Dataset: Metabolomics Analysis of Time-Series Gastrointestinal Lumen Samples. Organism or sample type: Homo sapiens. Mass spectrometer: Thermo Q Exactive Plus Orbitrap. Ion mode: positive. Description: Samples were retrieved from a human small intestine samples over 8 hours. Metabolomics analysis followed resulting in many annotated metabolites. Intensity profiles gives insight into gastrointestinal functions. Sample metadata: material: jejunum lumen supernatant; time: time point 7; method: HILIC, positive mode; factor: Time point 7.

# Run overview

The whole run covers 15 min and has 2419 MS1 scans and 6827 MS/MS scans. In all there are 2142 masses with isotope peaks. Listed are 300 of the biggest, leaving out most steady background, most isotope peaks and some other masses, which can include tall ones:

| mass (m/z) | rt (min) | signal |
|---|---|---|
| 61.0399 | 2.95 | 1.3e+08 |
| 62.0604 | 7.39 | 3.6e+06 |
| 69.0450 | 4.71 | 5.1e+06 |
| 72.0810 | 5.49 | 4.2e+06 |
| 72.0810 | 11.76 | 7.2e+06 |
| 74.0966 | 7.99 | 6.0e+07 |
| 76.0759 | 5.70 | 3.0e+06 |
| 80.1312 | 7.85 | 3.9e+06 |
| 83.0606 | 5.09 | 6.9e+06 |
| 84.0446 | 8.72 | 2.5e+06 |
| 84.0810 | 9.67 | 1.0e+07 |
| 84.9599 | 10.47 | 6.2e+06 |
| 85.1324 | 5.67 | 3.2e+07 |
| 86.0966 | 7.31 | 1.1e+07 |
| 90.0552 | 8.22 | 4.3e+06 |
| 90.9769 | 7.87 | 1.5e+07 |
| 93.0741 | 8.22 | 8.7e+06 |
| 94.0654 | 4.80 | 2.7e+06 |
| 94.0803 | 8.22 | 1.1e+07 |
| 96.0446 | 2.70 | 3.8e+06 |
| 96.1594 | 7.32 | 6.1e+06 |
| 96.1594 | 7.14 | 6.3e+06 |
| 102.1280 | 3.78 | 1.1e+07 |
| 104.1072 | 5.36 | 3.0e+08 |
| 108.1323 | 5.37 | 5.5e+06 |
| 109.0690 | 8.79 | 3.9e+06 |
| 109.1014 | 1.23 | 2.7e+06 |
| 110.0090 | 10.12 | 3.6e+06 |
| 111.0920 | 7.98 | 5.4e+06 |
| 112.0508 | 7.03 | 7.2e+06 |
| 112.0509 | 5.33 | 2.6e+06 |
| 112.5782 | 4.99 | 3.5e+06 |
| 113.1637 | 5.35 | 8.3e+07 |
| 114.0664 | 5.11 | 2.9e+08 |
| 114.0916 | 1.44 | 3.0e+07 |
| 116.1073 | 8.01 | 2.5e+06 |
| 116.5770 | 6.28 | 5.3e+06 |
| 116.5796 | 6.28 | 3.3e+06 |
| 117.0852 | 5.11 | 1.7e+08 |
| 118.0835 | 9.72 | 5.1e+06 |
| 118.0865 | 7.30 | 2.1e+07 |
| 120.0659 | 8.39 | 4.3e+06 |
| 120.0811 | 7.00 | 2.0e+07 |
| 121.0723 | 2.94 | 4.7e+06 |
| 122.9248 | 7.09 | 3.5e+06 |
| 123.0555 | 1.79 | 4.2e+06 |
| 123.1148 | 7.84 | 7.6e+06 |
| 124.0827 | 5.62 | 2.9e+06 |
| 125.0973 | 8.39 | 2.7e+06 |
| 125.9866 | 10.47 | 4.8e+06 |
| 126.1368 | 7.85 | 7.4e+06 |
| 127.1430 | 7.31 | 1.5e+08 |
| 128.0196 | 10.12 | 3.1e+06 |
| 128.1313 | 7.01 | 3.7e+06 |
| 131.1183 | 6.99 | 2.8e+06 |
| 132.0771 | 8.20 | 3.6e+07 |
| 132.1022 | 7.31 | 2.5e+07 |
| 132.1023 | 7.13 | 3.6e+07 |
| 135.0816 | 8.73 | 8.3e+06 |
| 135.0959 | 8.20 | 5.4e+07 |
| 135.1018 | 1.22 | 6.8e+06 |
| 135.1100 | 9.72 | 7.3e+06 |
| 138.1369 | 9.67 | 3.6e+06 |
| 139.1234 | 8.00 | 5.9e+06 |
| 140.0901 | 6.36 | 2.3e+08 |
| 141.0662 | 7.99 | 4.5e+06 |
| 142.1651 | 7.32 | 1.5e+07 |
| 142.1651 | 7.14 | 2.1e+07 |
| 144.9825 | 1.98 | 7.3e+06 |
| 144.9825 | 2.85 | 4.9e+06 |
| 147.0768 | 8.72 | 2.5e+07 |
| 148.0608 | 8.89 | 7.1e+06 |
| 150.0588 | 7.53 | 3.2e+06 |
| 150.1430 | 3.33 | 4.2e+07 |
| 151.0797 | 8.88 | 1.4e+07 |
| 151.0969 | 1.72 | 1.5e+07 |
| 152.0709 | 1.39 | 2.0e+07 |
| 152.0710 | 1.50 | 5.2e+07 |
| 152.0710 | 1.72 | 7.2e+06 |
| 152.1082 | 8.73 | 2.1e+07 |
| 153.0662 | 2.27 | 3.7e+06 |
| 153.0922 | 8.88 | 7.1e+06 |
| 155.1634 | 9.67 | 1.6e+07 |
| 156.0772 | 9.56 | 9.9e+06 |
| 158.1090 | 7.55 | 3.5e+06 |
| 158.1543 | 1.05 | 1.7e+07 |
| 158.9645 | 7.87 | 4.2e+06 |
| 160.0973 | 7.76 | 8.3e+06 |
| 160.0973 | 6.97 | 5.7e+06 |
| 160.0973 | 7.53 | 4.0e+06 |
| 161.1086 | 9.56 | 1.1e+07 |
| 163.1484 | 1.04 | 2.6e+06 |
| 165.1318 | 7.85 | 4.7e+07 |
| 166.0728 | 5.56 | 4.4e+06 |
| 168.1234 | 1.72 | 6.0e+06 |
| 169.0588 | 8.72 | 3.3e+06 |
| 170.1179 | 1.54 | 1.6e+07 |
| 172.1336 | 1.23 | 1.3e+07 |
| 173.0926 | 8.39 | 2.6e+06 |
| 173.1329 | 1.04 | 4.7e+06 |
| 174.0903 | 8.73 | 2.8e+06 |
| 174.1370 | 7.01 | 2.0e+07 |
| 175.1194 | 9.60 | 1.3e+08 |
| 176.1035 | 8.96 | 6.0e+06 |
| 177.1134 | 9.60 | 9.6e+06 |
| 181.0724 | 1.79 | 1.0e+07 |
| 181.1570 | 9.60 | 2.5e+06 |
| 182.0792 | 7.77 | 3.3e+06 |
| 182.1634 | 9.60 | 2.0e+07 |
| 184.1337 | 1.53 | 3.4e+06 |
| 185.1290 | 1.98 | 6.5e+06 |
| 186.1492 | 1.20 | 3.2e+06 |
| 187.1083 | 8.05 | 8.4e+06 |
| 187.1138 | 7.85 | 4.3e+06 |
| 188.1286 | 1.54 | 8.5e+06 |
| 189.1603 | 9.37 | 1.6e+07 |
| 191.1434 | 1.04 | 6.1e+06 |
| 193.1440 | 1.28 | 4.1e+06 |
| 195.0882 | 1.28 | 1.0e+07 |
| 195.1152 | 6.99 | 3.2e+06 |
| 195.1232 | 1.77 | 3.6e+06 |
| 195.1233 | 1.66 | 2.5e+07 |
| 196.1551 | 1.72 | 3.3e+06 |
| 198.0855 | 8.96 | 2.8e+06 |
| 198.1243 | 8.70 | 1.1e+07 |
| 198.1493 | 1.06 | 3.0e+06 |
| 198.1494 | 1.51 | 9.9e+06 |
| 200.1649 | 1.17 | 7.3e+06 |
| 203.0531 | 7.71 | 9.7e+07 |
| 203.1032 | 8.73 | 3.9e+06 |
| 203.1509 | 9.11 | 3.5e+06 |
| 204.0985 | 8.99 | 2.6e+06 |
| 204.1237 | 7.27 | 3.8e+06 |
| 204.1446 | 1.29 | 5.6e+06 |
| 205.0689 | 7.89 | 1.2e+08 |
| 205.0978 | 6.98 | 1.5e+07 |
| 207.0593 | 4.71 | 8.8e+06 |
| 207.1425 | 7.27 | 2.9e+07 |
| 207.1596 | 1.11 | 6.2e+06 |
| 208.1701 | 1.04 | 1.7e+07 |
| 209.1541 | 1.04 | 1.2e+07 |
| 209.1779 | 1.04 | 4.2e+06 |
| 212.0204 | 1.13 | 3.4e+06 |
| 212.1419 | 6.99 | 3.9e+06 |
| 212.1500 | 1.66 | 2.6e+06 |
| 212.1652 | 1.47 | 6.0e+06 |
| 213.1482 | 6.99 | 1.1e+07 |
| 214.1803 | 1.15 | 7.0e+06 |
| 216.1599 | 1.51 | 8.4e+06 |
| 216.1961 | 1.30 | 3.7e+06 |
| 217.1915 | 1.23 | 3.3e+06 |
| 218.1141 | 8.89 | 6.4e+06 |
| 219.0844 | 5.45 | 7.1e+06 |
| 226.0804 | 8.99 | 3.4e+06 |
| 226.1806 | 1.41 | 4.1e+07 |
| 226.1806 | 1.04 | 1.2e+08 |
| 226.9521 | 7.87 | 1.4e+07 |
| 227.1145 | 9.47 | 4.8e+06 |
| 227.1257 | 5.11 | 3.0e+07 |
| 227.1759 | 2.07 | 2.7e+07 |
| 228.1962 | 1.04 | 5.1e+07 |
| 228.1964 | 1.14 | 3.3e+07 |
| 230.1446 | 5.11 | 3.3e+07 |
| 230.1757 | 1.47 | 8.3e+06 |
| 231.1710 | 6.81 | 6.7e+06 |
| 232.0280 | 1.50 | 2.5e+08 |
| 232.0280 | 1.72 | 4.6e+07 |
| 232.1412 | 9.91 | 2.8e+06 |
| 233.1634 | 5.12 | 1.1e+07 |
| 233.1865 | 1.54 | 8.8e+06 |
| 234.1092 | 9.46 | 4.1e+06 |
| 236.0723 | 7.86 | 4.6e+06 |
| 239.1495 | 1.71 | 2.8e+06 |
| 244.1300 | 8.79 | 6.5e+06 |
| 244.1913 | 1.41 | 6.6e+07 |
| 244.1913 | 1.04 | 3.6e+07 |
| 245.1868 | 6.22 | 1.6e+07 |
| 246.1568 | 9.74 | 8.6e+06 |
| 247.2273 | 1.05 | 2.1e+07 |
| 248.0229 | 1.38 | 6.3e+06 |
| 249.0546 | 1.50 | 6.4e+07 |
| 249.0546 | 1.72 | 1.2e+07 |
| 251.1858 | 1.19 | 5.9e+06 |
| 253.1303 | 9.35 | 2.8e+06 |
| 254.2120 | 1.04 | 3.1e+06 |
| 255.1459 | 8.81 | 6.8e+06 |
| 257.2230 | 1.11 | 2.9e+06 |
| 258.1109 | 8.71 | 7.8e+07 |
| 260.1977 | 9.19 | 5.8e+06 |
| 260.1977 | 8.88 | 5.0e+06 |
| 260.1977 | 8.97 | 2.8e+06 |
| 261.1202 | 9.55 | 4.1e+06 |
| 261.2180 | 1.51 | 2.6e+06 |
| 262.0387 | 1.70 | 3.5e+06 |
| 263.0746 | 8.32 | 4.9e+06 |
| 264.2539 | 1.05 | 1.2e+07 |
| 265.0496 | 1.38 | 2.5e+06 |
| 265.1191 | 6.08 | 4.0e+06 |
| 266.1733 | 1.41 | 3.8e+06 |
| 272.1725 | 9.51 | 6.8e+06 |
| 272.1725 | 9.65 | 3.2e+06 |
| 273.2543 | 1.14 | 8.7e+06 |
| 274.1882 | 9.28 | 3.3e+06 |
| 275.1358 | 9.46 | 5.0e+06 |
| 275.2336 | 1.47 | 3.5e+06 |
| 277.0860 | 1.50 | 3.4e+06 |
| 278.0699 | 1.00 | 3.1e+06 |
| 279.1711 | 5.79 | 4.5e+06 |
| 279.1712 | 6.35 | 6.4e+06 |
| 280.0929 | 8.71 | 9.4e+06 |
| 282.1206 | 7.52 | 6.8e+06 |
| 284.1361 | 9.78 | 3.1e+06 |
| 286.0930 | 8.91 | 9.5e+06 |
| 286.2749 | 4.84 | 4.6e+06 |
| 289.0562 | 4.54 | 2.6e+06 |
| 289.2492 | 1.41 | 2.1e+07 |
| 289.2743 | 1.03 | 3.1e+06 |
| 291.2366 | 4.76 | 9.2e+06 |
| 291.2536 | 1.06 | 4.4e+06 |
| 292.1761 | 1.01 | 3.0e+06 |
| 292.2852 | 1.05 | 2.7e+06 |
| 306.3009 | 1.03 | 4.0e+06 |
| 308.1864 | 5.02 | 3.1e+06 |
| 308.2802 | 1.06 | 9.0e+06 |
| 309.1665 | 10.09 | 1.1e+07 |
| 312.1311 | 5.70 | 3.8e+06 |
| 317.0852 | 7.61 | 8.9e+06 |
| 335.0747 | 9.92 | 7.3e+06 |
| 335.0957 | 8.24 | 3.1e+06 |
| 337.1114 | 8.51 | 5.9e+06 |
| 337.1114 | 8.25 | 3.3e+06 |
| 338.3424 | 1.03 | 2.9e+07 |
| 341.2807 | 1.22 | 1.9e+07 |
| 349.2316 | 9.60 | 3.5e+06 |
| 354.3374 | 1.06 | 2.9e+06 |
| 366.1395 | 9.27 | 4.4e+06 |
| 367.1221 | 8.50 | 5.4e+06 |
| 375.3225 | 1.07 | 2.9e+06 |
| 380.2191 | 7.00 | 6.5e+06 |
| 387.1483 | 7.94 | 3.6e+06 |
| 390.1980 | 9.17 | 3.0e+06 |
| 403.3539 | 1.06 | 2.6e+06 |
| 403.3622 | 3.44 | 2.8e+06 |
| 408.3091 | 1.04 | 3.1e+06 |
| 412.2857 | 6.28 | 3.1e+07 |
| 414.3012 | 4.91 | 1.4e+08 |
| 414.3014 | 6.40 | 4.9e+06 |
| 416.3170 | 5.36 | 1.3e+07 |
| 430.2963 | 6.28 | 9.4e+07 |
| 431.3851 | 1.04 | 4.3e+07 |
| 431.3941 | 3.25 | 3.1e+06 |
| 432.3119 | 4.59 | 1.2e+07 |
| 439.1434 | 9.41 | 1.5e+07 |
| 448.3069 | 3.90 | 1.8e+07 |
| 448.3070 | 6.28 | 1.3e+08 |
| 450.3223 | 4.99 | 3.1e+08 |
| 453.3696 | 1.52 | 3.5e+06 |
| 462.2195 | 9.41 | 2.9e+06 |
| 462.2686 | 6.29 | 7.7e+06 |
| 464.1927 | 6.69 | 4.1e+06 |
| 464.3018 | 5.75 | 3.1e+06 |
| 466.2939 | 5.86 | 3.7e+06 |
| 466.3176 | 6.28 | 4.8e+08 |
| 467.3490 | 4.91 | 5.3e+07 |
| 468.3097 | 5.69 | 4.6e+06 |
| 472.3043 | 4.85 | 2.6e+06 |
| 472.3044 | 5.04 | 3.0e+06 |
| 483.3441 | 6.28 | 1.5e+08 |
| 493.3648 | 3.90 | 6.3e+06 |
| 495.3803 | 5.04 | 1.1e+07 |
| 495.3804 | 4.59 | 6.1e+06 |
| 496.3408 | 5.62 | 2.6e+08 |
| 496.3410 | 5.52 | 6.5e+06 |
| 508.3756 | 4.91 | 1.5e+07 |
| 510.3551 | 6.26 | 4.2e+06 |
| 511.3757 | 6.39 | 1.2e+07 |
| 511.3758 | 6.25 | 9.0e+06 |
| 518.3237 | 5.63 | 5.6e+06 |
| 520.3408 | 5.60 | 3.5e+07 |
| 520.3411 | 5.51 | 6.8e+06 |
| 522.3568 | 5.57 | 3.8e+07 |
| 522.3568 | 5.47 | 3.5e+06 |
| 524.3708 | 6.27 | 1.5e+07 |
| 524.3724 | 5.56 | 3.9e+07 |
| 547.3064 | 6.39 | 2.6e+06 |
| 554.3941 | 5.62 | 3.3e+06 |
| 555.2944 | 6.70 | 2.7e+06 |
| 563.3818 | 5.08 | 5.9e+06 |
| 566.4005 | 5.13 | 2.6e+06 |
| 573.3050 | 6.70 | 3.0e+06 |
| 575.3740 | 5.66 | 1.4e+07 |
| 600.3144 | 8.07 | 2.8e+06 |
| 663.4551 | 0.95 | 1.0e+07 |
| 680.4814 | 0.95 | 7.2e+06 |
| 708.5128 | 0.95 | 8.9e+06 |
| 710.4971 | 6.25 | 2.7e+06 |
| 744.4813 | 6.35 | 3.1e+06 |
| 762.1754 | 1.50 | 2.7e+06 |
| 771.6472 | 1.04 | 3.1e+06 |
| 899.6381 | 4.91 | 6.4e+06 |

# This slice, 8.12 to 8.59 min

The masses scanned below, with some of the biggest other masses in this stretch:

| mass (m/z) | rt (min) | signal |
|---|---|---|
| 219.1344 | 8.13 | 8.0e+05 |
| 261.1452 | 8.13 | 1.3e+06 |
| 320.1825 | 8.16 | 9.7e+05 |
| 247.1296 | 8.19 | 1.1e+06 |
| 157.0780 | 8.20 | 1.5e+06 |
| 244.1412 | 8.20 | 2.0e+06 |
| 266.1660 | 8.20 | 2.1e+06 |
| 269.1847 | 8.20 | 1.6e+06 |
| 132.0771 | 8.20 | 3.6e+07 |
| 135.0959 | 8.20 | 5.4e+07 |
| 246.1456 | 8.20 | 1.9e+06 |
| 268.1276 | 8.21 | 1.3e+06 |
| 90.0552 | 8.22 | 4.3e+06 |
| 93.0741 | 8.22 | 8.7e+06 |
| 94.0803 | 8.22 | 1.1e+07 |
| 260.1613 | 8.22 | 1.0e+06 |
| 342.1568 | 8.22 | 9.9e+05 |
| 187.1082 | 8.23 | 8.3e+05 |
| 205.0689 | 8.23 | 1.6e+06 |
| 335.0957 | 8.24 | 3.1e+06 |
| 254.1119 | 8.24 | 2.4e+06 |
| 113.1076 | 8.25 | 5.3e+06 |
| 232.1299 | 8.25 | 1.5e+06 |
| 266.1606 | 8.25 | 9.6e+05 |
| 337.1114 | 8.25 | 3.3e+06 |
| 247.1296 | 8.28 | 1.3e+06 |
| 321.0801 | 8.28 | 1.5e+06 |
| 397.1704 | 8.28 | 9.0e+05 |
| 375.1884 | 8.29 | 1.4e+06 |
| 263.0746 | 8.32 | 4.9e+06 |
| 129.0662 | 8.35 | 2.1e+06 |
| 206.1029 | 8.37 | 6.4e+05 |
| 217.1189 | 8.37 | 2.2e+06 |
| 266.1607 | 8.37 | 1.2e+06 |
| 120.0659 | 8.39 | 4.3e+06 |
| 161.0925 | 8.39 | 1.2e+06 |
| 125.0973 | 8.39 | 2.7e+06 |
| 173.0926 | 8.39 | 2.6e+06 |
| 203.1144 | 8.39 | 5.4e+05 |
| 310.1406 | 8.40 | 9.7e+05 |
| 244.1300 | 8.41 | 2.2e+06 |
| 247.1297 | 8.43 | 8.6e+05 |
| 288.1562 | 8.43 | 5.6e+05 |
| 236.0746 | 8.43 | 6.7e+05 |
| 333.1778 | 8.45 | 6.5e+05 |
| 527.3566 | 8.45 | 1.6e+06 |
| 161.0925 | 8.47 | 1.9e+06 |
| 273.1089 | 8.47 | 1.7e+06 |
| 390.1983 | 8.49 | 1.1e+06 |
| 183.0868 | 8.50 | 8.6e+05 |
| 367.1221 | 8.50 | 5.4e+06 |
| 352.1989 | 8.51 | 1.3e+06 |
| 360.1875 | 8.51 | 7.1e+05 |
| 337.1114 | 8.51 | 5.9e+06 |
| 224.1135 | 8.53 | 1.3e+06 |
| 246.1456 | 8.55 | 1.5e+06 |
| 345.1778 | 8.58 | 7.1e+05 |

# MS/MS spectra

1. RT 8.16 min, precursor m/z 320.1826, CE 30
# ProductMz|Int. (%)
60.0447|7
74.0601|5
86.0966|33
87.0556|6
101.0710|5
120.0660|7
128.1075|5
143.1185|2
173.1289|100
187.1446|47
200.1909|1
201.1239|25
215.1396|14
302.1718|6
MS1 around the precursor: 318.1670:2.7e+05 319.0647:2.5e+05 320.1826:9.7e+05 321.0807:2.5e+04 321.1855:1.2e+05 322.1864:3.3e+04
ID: Likely formula C13H25N3O6 ([M+H]+, ion C13H26N3O6+). Class: Polypeptides.
Peak assignments: 302.1718 C13H24N3O5+ loss of H2O; 215.1396 C10H19N2O3+; 201.1239 C9H17N2O3+; 187.1446 C9H19N2O2+; 173.1289 C8H17N2O2+; 128.1075 C7H14NO+; 120.0660 C4H10NO3+; 101.0710 C4H9N2O+; 87.0556 C3H7N2O+; 86.0966 C5H12N+; 74.0601 C3H8NO+; 60.0447 C2H6NO+
Structure candidates for C13H25N3O6 [M+H]+, most likely first: Thr-Leu-Ser, CC(C)CC(NC(=O)C(N)C(C)O)C(=O)NC(CO)C(=O)O (0.06); Ser-Leu-Thr, CC(C)CC(NC(=O)C(N)CO)C(=O)NC(C(=O)O)C(C)O (0.04); none of these (0.90)

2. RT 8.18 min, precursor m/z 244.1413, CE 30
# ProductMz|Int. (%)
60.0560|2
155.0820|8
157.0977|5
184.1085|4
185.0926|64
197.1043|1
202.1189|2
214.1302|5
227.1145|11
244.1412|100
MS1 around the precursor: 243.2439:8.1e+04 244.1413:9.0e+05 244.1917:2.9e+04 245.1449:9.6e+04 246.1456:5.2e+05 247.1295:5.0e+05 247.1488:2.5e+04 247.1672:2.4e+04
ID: Likely formula C9H17N5O3 ([M+H]+, ion C9H18N5O3+). Class: Carboxylic acids and derivatives.
Peak assignments: 244.1412 C9H18N5O3+ (precursor); 227.1145 C9H15N4O3+ loss of NH3; 214.1302 C8H16N5O2+ loss of CH2O; 185.0926 C8H13N2O3+ loss of CH5N3; 184.1085 C8H14N3O2+ loss of CH4N2O; 157.0977 C7H13N2O2+ loss of C2H5N3O; 155.0820 C7H11N2O2+ loss of C2H7N3O
Structure candidates for C9H17N5O3 [M+H]+, most likely first: N=C(N)NCCCC1NC(=O)C(CO)NC1=O (in silico) (0.11); none of these (0.89)

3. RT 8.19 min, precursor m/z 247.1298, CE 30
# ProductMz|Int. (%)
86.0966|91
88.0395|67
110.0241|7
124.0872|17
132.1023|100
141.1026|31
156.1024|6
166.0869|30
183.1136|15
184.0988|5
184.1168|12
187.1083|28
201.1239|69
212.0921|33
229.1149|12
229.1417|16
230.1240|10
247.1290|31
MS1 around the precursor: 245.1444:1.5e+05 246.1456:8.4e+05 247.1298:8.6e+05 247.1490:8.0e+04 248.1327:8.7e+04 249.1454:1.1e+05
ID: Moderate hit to aspartylleucine, CC(C)CC(NC(=O)C(N)CC(=O)O)C(=O)O; C10H18N2O5 as [M+H]+. The formula is firmer than the structure. Belongs to Carboxylic acids and derivatives.
Peak assignments: 247.1290 C10H19N2O5+ (precursor); 212.0921 C10H14NO4+ loss of H2O + NH3; 201.1239 C9H17N2O3+ loss of CH2O2; 187.1083 C8H15N2O3+ loss of C2H4O2; 183.1136 C9H15N2O2+ loss of CH2O2 + H2O; 166.0869 C9H12NO2+; 156.1024 C8H14NO2+ loss of C2H5NO3; 141.1026 C7H13N2O+; 132.1023 C6H14NO2+; 110.0241 C5H4NO2+; 88.0395 C3H6NO2+; 86.0966 C5H12N+

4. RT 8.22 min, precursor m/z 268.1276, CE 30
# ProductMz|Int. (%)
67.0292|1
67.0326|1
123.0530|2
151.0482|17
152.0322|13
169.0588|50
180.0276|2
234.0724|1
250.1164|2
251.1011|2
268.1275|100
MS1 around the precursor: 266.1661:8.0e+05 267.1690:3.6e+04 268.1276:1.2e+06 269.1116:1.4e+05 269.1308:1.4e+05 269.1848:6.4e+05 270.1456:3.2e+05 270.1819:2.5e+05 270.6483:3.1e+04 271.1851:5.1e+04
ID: Likely formula C10H19N3O4 ([M+Na]+, ion C10H19N3NaO4+). Class: Carboxylic acids and derivatives.
Peak assignments: 268.1275 C10H19N3NaO4+ (precursor); 250.1164 C10H17N3NaO3+ loss of H2O; 169.0588 C5H10N2NaO3+ loss of C5H9NO; 152.0322 C5H7NNaO3+; 151.0482 C5H8N2NaO2+; 123.0530 C4H8N2NaO+
Structure candidates for C10H19N3O4 [M+Na]+, most likely first: H-Val-Gln-OH, CC(C)C(N)C(=O)NC(CCC(N)=O)C(=O)O (0.29); Glutaminyl-Valine, CC(C)C(NC(=O)C(N)CCC(N)=O)C(=O)O (0.06); none of these (0.65)

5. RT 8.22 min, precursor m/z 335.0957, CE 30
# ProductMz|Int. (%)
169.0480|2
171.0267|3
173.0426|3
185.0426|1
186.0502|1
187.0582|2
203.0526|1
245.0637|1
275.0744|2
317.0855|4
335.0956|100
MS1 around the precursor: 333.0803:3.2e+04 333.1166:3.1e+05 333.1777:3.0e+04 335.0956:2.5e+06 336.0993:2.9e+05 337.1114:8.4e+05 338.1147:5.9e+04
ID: Likely formula C11H20O10 ([M+Na]+, ion C11H20NaO10+).
Peak assignments: 335.0956 C11H20NaO10+ (precursor); 317.0855 C11H18NaO9+ loss of H2O; 275.0744 C9H16NaO8+ loss of C2H4O2; 245.0637 C8H14NaO7+ loss of C3H6O3; 203.0526 C6H12NaO6+; 187.0582 C6H12NaO5+; 185.0426 C6H10NaO5+; 173.0426 C5H10NaO5+; 171.0267 C5H8NaO5+; 169.0480 C6H10NaO4+

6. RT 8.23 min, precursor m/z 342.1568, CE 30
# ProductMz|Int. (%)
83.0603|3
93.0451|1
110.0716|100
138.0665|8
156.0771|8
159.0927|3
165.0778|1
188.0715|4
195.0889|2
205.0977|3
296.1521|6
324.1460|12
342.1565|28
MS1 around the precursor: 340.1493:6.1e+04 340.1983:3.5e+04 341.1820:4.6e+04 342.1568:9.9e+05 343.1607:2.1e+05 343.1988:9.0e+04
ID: C17H19N5O3, seen as [M+H]+. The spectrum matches His Trp from METLIN, c1nc(CC(N)C(=O)NC(Cc2c[nH]c3ccccc23)C(=O)O)c[nH]1 (MSI level 2).
Peak assignments: 342.1565 C17H20N5O3+ (precursor); 324.1460 C17H18N5O2+ loss of H2O; 296.1521 C16H18N5O+ loss of CH2O2; 205.0977 C11H13N2O2+ from *NC(Cc1c[nH]c2ccccc12)C(=O)O; 195.0889 C8H11N4O2+; 188.0715 C11H10NO2+ from *C(Cc1c[nH]c2ccccc12)C(=O)O; 165.0778 C7H9N4O+; 159.0927 C10H11N2+ tryptophan immonium; 156.0771 C6H10N3O2+; 138.0665 C6H8N3O+ from *C(=O)C(N)Cc1c[nH]cn1; 110.0716 C5H8N3+ histidine immonium; 83.0603 C4H7N2+ from *Cc1c[nH]cn1

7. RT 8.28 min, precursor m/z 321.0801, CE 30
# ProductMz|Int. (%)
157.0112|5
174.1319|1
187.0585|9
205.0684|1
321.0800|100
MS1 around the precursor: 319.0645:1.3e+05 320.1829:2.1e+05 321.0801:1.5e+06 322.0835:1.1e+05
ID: Ion formula probably C10H18NaO10+.
Peak assignments: 321.0800 C10H18NaO10+ (precursor); 205.0684 C6H14NaO6+; 187.0585 C6H12NaO5+; 157.0112 C4H6NaO5+

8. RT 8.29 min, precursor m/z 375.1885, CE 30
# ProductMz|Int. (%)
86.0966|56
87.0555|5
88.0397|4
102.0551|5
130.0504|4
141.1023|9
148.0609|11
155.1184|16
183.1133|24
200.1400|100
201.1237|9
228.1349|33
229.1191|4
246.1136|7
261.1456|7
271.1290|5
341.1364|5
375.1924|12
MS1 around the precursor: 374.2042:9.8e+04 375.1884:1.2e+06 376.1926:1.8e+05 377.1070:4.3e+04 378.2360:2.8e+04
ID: Likely formula C15H26N4O7 ([M+H]+, ion C15H27N4O7+).
Peak assignments: 375.1924 C15H27N4O7+ (precursor); 271.1290 C12H19N2O5+; 261.1456 C11H21N2O5+; 246.1136 C14H16NO3+; 229.1191 C10H17N2O4+; 228.1349 C10H18N3O3+; 201.1237 C9H17N2O3+; 200.1400 C9H18N3O2+; 183.1133 C9H15N2O2+; 155.1184 C8H15N2O+; 148.0609 C5H10NO4+; 141.1023 C7H13N2O+; 102.0551 C4H8NO2+; 87.0555 C3H7N2O+; 86.0966 C5H12N+

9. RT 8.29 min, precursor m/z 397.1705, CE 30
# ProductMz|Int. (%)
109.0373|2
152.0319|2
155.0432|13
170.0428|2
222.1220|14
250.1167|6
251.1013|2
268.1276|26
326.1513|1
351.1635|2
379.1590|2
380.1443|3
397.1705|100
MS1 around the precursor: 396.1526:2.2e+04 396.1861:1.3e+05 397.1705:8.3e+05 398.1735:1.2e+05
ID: Comes out with scan 8, and together they fit one molecule, C15H26N4O7, as [M+H]+ there and [M+Na]+ here. So this ion is probably C15H26N4NaO7+.
Peak assignments: 397.1705 C15H26N4NaO7+ (precursor); 380.1443 C15H23N3NaO7+ loss of NH3; 379.1590 C15H24N4NaO6+ loss of H2O; 268.1276 C10H19N3NaO4+; 251.1013 C10H16N2NaO4+; 250.1167 C10H17N3NaO3+; 222.1220 C9H17N3NaO2+; 170.0428 C5H9NNaO4+; 155.0432 C4H8N2NaO3+; 152.0319 C5H7NNaO3+; 109.0373 C3H6N2NaO+
Structure candidates for C15H26N4O7 [M+Na]+, most likely first: CC(C)CC(NC(=O)CCC(N)C(=O)O)C(=O)NC(CC(N)=O)C(=O)O (0.10); none of these (0.90)

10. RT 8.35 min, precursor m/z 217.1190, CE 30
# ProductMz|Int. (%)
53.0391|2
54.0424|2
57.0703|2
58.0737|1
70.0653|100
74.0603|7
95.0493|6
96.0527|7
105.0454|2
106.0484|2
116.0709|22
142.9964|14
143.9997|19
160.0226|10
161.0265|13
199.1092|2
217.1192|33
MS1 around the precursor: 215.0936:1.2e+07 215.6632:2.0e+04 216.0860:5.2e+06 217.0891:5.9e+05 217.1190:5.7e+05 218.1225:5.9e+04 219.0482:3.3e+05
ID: Likely formula C9H16N2O4 ([M+H]+, ion C9H17N2O4+).
Peak assignments: 217.1192 C9H17N2O4+ (precursor); 116.0709 C5H10NO2+; 95.0493 C6H7O+; 74.0603 C3H8NO+; 70.0653 C4H8N+
Structure candidates for C9H16N2O4 [M+H]+, most likely first: prolylthreonine, CC(O)C(NC(=O)C1CCCN1)C(=O)O (0.47); H-thr-pro-oh, CC(O)C(N)C(=O)N1CCCC1C(=O)O (0.04); none of these (0.49)

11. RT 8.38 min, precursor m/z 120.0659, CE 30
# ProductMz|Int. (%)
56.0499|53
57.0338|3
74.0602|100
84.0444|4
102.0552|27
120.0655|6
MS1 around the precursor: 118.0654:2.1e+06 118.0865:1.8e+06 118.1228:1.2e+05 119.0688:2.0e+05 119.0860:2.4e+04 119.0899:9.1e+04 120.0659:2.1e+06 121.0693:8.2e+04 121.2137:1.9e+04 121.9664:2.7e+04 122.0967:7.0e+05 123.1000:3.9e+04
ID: Likely formula C4H9NO3 ([M+H]+, ion C4H10NO3+). Class: Carboxylic acids and derivatives.
Peak assignments: 120.0655 C4H10NO3+ (precursor); 102.0552 C4H8NO2+ loss of H2O; 84.0444 C4H6NO+ loss of 2 H2O; 74.0602 C3H8NO+ loss of CH2O2; 56.0499 C3H6N+ loss of CH2O2 + H2O
Structure candidates for C4H9NO3 [M+H]+, most likely first: threonine, CC(O)C(N)C(=O)O (0.16); none of these (0.84)

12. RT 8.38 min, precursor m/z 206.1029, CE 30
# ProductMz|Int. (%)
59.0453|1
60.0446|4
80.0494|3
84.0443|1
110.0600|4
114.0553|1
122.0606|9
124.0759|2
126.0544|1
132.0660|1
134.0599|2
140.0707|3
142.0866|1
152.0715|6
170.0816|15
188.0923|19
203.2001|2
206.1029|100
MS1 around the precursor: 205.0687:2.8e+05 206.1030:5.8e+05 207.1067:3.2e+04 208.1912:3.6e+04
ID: Likely formula C8H15NO5 ([M+H]+, ion C8H16NO5+).
Peak assignments: 206.1029 C8H16NO5+ (precursor); 188.0923 C8H14NO4+ loss of H2O; 170.0816 C8H12NO3+ loss of 2 H2O; 152.0715 C8H10NO2+ loss of 3 H2O; 142.0866 C7H12NO2+ loss of CH2O2 + H2O; 140.0707 C7H10NO2+; 134.0599 C8H8NO+; 132.0660 C5H10NO3+ loss of C3H6O2; 126.0544 C6H8NO2+; 124.0759 C7H10NO+; 122.0606 C7H8NO+; 114.0553 C5H8NO2+ loss of C3H8O3; 110.0600 C6H8NO+; 84.0443 C4H6NO+; 80.0494 C5H6N+; 60.0446 C2H6NO+
Structure candidates for C8H15NO5 [M+H]+, most likely first: Casuarine, OCC1C(O)C(O)C2C(O)C(O)CN12 (0.27); uniflorine A, OC1CN2CC(O)C(O)C2C(O)C1O (0.06); O=CC1C(O)C(O)C(O)CN1CCO (0.04); none of these (0.63)

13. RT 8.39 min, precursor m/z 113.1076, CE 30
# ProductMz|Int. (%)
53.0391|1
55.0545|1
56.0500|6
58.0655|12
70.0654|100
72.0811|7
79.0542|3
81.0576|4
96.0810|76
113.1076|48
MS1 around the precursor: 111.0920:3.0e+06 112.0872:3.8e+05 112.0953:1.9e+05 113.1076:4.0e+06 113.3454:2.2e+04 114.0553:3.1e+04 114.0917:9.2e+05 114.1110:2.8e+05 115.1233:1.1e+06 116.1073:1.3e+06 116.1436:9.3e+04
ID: The ion is C6H13N2+.
Peak assignments: 113.1076 C6H13N2+ (precursor); 96.0810 C6H10N+ loss of NH3; 72.0811 C4H10N+ loss of C2H3N; 70.0654 C4H8N+ loss of C2H5N; 58.0655 C3H8N+ loss of C3H5N; 56.0500 C3H6N+ loss of C3H7N

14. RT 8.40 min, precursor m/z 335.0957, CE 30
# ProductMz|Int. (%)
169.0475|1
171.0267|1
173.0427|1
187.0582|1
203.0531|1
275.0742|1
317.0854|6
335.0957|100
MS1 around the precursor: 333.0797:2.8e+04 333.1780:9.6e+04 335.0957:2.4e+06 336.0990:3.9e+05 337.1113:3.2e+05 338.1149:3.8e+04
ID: Likely formula C11H20O10 ([M+Na]+, ion C11H20NaO10+).
Peak assignments: 335.0957 C11H20NaO10+ (precursor); 317.0854 C11H18NaO9+ loss of H2O; 275.0742 C9H16NaO8+ loss of C2H4O2; 203.0531 C6H12NaO6+; 187.0582 C6H12NaO5+; 173.0427 C5H10NaO5+; 171.0267 C5H8NaO5+; 169.0475 C6H10NaO4+

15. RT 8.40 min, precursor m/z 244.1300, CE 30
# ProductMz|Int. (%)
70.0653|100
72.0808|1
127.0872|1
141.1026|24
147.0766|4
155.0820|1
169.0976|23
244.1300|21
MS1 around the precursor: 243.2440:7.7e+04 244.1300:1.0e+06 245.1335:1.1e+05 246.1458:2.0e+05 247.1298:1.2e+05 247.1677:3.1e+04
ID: Likely formula C10H17N3O4 ([M+H]+, ion C10H18N3O4+).
Peak assignments: 244.1300 C10H18N3O4+ (precursor); 169.0976 C8H13N2O2+ loss of C2H5NO2; 141.1026 C7H13N2O+; 70.0653 C4H8N+
Structure candidates for C10H17N3O4 [M+H]+, most likely first: Gly-Pro-Ala, CC(NC(=O)C1CCCN1C(=O)CN)C(=O)O (0.21); Pro-Ala-Gly, CC(NC(=O)C1CCCN1)C(=O)NCC(=O)O (0.05); none of these (0.74)

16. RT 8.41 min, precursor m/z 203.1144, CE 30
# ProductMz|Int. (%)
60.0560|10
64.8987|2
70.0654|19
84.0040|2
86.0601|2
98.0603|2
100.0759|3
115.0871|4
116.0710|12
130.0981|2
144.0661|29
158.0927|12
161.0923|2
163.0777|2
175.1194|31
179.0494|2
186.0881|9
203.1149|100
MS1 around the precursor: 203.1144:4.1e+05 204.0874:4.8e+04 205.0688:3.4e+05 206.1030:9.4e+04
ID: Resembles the [M+H]+ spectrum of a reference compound (CCC(=O)NC(CCCN=C(N)N)C(=O)O, m/z 231.1452); the precursor differs by -C2H4. That gives C7H14N4O3 ([M+H]+). The formula is firmer than the structure.
Peak assignments: 203.1149 C7H15N4O3+ (precursor); 186.0881 C7H12N3O3+ loss of NH3; 175.1194 C6H15N4O2+ loss of CO; 161.0923 C6H13N2O3+ loss of CH2N2; 158.0927 C6H12N3O2+ loss of CH3NO; 144.0661 C6H10NO3+ loss of CH5N3; 130.0981 C5H12N3O+ loss of C2H3NO2; 116.0710 C5H10NO2+ loss of C2H5N3O; 115.0871 C5H11N2O+ loss of C2H4N2O2; 100.0759 C5H10NO+; 98.0603 C5H8NO+; 86.0601 C4H8NO+; 70.0654 C4H8N+

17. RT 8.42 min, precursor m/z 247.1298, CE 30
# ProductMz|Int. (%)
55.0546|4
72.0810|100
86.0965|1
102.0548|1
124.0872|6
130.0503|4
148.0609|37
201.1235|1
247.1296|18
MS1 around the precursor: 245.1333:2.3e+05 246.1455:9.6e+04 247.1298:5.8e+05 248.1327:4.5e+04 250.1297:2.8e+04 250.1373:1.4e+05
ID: Level 2: Val-Glu | C10H18N2O5 | [M+H]+ | CC(C)C(N)C(=O)NC(CCC(=O)O)C(=O)O. Belongs to Organic acids and derivatives > Carboxylic acids and derivatives.
Peak assignments: 247.1296 C10H19N2O5+ (precursor); 148.0609 C5H10NO4+ from *NC(CCC(=O)O)C(=O)O; 130.0503 C5H8NO3+; 102.0548 C4H8NO2+; 72.0810 C4H10N+ valine immonium; 55.0546 C4H7+

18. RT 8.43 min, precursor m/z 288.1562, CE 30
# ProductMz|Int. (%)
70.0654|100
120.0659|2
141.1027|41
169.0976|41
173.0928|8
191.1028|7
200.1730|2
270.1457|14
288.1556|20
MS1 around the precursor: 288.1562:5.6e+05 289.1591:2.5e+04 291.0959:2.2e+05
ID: Likely formula C12H21N3O5 ([M+H]+, ion C12H22N3O5+).
Peak assignments: 288.1556 C12H22N3O5+ (precursor); 270.1457 C12H20N3O4+ loss of H2O; 191.1028 C7H15N2O4+ loss of C5H7NO; 173.0928 C7H13N2O3+; 169.0976 C8H13N2O2+; 141.1027 C7H13N2O+; 70.0654 C4H8N+
Structure candidates for C12H21N3O5 [M+H]+, most likely first: Pro-Ala-Thr, CC(NC(=O)C1CCCN1)C(=O)NC(C(=O)O)C(C)O (0.50); none of these (0.50)

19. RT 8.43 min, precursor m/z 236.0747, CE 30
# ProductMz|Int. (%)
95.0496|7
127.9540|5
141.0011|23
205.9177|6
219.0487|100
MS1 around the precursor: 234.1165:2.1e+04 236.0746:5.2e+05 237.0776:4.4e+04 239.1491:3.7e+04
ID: Diphenylsulfone, O=S(=O)(c1ccccc1)c1ccccc1; C12H10O2S, [M+NH4]+. No standard was run. Class: Benzene and substituted derivatives.
Peak assignments: 219.0487 C12H11O2S+ loss of NH3; 141.0011 C6H5O2S+ from *S(=O)(=O)c1ccccc1; 95.0496 C6H7O+
Structure candidates for C12H10O2S [M+NH4]+, most likely first: Diphenylsulfone, O=S(=O)(c1ccccc1)c1ccccc1 (0.95); none of these (0.05)

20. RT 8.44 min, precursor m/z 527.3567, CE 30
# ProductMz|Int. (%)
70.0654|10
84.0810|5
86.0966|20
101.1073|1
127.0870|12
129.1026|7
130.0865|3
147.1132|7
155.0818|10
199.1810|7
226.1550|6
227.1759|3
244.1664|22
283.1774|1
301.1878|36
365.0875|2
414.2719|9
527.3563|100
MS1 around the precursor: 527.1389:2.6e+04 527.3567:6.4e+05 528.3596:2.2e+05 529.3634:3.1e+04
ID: Likely formula C25H46N6O6 ([M+H]+, ion C25H47N6O6+). Class: Polypeptides.
Peak assignments: 527.3563 C25H47N6O6+ (precursor); 414.2719 C19H36N5O5+; 301.1878 C13H25N4O4+; 244.1664 C11H22N3O3+; 227.1759 C12H23N2O2+; 226.1550 C11H20N3O2+; 199.1810 C11H23N2O+; 155.0818 C7H11N2O2+; 147.1132 C6H15N2O2+; 130.0865 C6H12NO2+; 129.1026 C6H13N2O+; 127.0870 C6H11N2O+; 86.0966 C5H12N+; 84.0810 C5H10N+; 70.0654 C4H8N+

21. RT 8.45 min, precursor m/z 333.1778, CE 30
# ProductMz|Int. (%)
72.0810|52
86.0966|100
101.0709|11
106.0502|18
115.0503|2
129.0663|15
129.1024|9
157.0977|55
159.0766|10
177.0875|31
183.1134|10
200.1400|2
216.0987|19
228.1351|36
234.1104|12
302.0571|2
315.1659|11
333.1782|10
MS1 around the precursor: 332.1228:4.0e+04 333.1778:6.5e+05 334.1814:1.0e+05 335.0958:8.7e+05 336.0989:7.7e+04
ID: Likely formula C13H24N4O6 ([M+H]+, ion C13H25N4O6+). Class: Polypeptides.
Peak assignments: 333.1782 C13H25N4O6+ (precursor); 228.1351 C10H18N3O3+; 216.0987 C8H14N3O4+; 183.1134 C9H15N2O2+; 177.0875 C6H13N2O4+; 159.0766 C6H11N2O3+; 157.0977 C7H13N2O2+; 129.1024 C6H13N2O+; 129.0663 C5H9N2O2+; 106.0502 C3H8NO3+; 101.0709 C4H9N2O+; 86.0966 C5H12N+; 72.0810 C4H10N+
Structure candidates for C13H24N4O6 [M+H]+, most likely first: CC(NC(=O)CNC(=O)C(N)C(C)C)C(=O)NC(CO)C(=O)O (in silico) (0.22); none of these (0.78)

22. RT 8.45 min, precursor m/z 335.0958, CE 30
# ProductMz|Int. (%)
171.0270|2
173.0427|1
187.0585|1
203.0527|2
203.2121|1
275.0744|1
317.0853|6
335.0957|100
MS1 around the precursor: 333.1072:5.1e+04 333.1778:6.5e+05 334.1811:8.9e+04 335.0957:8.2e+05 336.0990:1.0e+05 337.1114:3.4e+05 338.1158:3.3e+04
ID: Likely formula C11H20O10 ([M+Na]+, ion C11H20NaO10+).
Peak assignments: 335.0957 C11H20NaO10+ (precursor); 317.0853 C11H18NaO9+ loss of H2O; 275.0744 C9H16NaO8+ loss of C2H4O2; 203.0527 C6H12NaO6+; 187.0585 C6H12NaO5+; 173.0427 C5H10NaO5+; 171.0270 C5H8NaO5+

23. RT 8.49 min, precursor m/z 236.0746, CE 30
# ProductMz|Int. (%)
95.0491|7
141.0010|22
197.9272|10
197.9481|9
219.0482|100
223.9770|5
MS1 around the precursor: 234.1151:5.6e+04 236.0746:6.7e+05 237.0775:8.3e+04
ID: Diphenylsulfone, O=S(=O)(c1ccccc1)c1ccccc1; C12H10O2S, [M+NH4]+. No standard was run. Class: Benzene and substituted derivatives.
Peak assignments: 219.0482 C12H11O2S+ loss of NH3; 141.0010 C6H5O2S+ from *S(=O)(=O)c1ccccc1; 95.0491 C6H7O+
Structure candidates for C12H10O2S [M+NH4]+, most likely first: Diphenylsulfone, O=S(=O)(c1ccccc1)c1ccccc1 (0.94); none of these (0.06)

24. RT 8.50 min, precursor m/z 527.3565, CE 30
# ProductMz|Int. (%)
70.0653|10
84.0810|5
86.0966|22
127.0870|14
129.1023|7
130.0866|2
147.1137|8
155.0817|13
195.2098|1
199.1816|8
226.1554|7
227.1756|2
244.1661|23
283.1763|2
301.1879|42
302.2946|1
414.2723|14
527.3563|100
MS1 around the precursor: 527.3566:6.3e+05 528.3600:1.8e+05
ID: Likely formula C25H46N6O6 ([M+H]+, ion C25H47N6O6+). Class: Polypeptides.
Peak assignments: 527.3563 C25H47N6O6+ (precursor); 414.2723 C19H36N5O5+; 301.1879 C13H25N4O4+; 244.1661 C11H22N3O3+; 226.1554 C11H20N3O2+; 199.1816 C11H23N2O+; 155.0817 C7H11N2O2+; 147.1137 C6H15N2O2+; 130.0866 C6H12NO2+; 129.1023 C6H13N2O+; 127.0870 C6H11N2O+; 86.0966 C5H12N+; 84.0810 C5H10N+; 70.0653 C4H8N+

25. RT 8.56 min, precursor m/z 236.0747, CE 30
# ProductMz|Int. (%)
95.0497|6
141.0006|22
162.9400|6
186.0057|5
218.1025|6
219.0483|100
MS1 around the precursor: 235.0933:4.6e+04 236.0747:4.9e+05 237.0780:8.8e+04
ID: Diphenylsulfone, O=S(=O)(c1ccccc1)c1ccccc1; C12H10O2S, [M+NH4]+. No standard was run. Class: Benzene and substituted derivatives.
Peak assignments: 219.0483 C12H11O2S+ loss of NH3; 141.0006 C6H5O2S+ from *S(=O)(=O)c1ccccc1; 95.0497 C6H7O+
Structure candidates for C12H10O2S [M+NH4]+, most likely first: Diphenylsulfone, O=S(=O)(c1ccccc1)c1ccccc1 (0.95); none of these (0.05)

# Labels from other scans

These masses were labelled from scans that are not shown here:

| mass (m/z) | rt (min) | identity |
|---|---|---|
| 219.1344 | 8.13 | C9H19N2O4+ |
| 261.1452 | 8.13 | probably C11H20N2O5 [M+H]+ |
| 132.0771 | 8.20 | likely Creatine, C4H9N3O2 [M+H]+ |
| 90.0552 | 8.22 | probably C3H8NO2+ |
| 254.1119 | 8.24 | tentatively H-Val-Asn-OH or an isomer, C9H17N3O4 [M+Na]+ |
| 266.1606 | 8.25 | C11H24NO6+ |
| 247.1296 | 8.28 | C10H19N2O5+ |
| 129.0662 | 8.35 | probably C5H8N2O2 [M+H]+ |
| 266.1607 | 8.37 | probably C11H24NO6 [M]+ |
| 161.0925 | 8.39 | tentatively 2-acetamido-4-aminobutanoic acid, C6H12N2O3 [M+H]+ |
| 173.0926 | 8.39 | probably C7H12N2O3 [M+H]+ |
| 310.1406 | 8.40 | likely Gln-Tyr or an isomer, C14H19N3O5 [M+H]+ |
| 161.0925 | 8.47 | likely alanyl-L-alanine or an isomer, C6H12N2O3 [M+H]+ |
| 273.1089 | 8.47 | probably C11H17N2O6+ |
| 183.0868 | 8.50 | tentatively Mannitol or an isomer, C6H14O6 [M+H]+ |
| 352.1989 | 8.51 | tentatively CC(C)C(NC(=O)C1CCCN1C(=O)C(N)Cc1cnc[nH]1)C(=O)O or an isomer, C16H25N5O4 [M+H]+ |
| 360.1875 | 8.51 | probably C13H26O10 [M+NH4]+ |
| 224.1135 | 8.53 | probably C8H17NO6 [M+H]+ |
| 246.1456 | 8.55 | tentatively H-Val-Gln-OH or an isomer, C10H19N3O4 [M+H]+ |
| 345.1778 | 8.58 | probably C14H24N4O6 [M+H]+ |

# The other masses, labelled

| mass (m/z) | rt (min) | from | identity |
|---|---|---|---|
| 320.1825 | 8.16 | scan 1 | probably C13H25N3O6 [M+H]+ |
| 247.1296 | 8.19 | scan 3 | tentatively aspartylleucine or an isomer, C10H18N2O5 [M+H]+ |
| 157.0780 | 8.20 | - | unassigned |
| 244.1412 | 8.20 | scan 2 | probably C9H17N5O3 [M+H]+ |
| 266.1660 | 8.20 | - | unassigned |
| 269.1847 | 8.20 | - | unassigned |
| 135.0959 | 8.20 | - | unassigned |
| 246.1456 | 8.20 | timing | probably [M+H]+ of the molecule that gives 268.1276 (C10H19N3O4) |
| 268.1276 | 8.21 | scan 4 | probably C10H19N3O4 [M+Na]+ |
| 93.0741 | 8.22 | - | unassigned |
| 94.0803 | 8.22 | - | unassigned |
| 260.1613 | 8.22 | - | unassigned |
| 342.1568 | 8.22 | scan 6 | putatively His Trp from METLIN, C17H19N5O3 [M+H]+ |
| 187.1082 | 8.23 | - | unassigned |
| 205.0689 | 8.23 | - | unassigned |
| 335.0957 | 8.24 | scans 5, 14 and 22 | probably C11H20O10 [M+Na]+ |
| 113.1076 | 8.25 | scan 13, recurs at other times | C6H13N2+ (perhaps background, or a peak's tail) |
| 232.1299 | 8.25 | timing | probably [M+H]+ of the molecule that gives 254.1119 (tentatively H-Val-Asn-OH or an isomer) |
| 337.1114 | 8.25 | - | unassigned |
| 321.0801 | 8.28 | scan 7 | tentatively C10H18NaO10+ |
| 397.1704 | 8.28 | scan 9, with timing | probably [M+Na]+ of the molecule that gives 375.1884 (C15H26N4O7) |
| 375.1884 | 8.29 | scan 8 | probably C15H26N4O7 [M+H]+ |
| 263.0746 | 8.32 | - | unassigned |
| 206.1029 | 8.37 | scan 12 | probably C8H15NO5 [M+H]+ |
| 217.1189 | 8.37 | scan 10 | probably C9H16N2O4 [M+H]+ |
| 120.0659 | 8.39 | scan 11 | probably C4H9NO3 [M+H]+ |
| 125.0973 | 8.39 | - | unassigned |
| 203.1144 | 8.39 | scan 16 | probably C7H14N4O3 [M+H]+ |
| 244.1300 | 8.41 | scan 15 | probably C10H17N3O4 [M+H]+ |
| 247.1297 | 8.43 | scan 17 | putatively Val-Glu, C10H18N2O5 [M+H]+ |
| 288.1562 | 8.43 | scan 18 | probably C12H21N3O5 [M+H]+ |
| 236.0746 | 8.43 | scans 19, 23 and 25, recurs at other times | Diphenylsulfone, C12H10O2S [M+NH4]+, usually a lab contaminant (perhaps background, or a peak's tail) |
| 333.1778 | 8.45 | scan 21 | probably C13H24N4O6 [M+H]+ |
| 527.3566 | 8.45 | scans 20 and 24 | probably C25H46N6O6 [M+H]+ |
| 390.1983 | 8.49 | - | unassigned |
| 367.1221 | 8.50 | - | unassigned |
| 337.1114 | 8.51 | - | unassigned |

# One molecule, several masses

- At 8.21 min, 2 masses probably come from one molecule, C10H19N3O4: 268.1276 [M+Na]+ and 246.1456 [M+H]+.
- At 8.24 min, 2 masses probably come from one molecule, tentatively H-Val-Asn-OH or an isomer (C9H17N3O4): 254.1119 [M+Na]+ and 232.1299 [M+H]+.
- At 8.29 min, 2 masses probably come from one molecule, C15H26N4O7: 375.1884 [M+H]+ and 397.1704 [M+Na]+.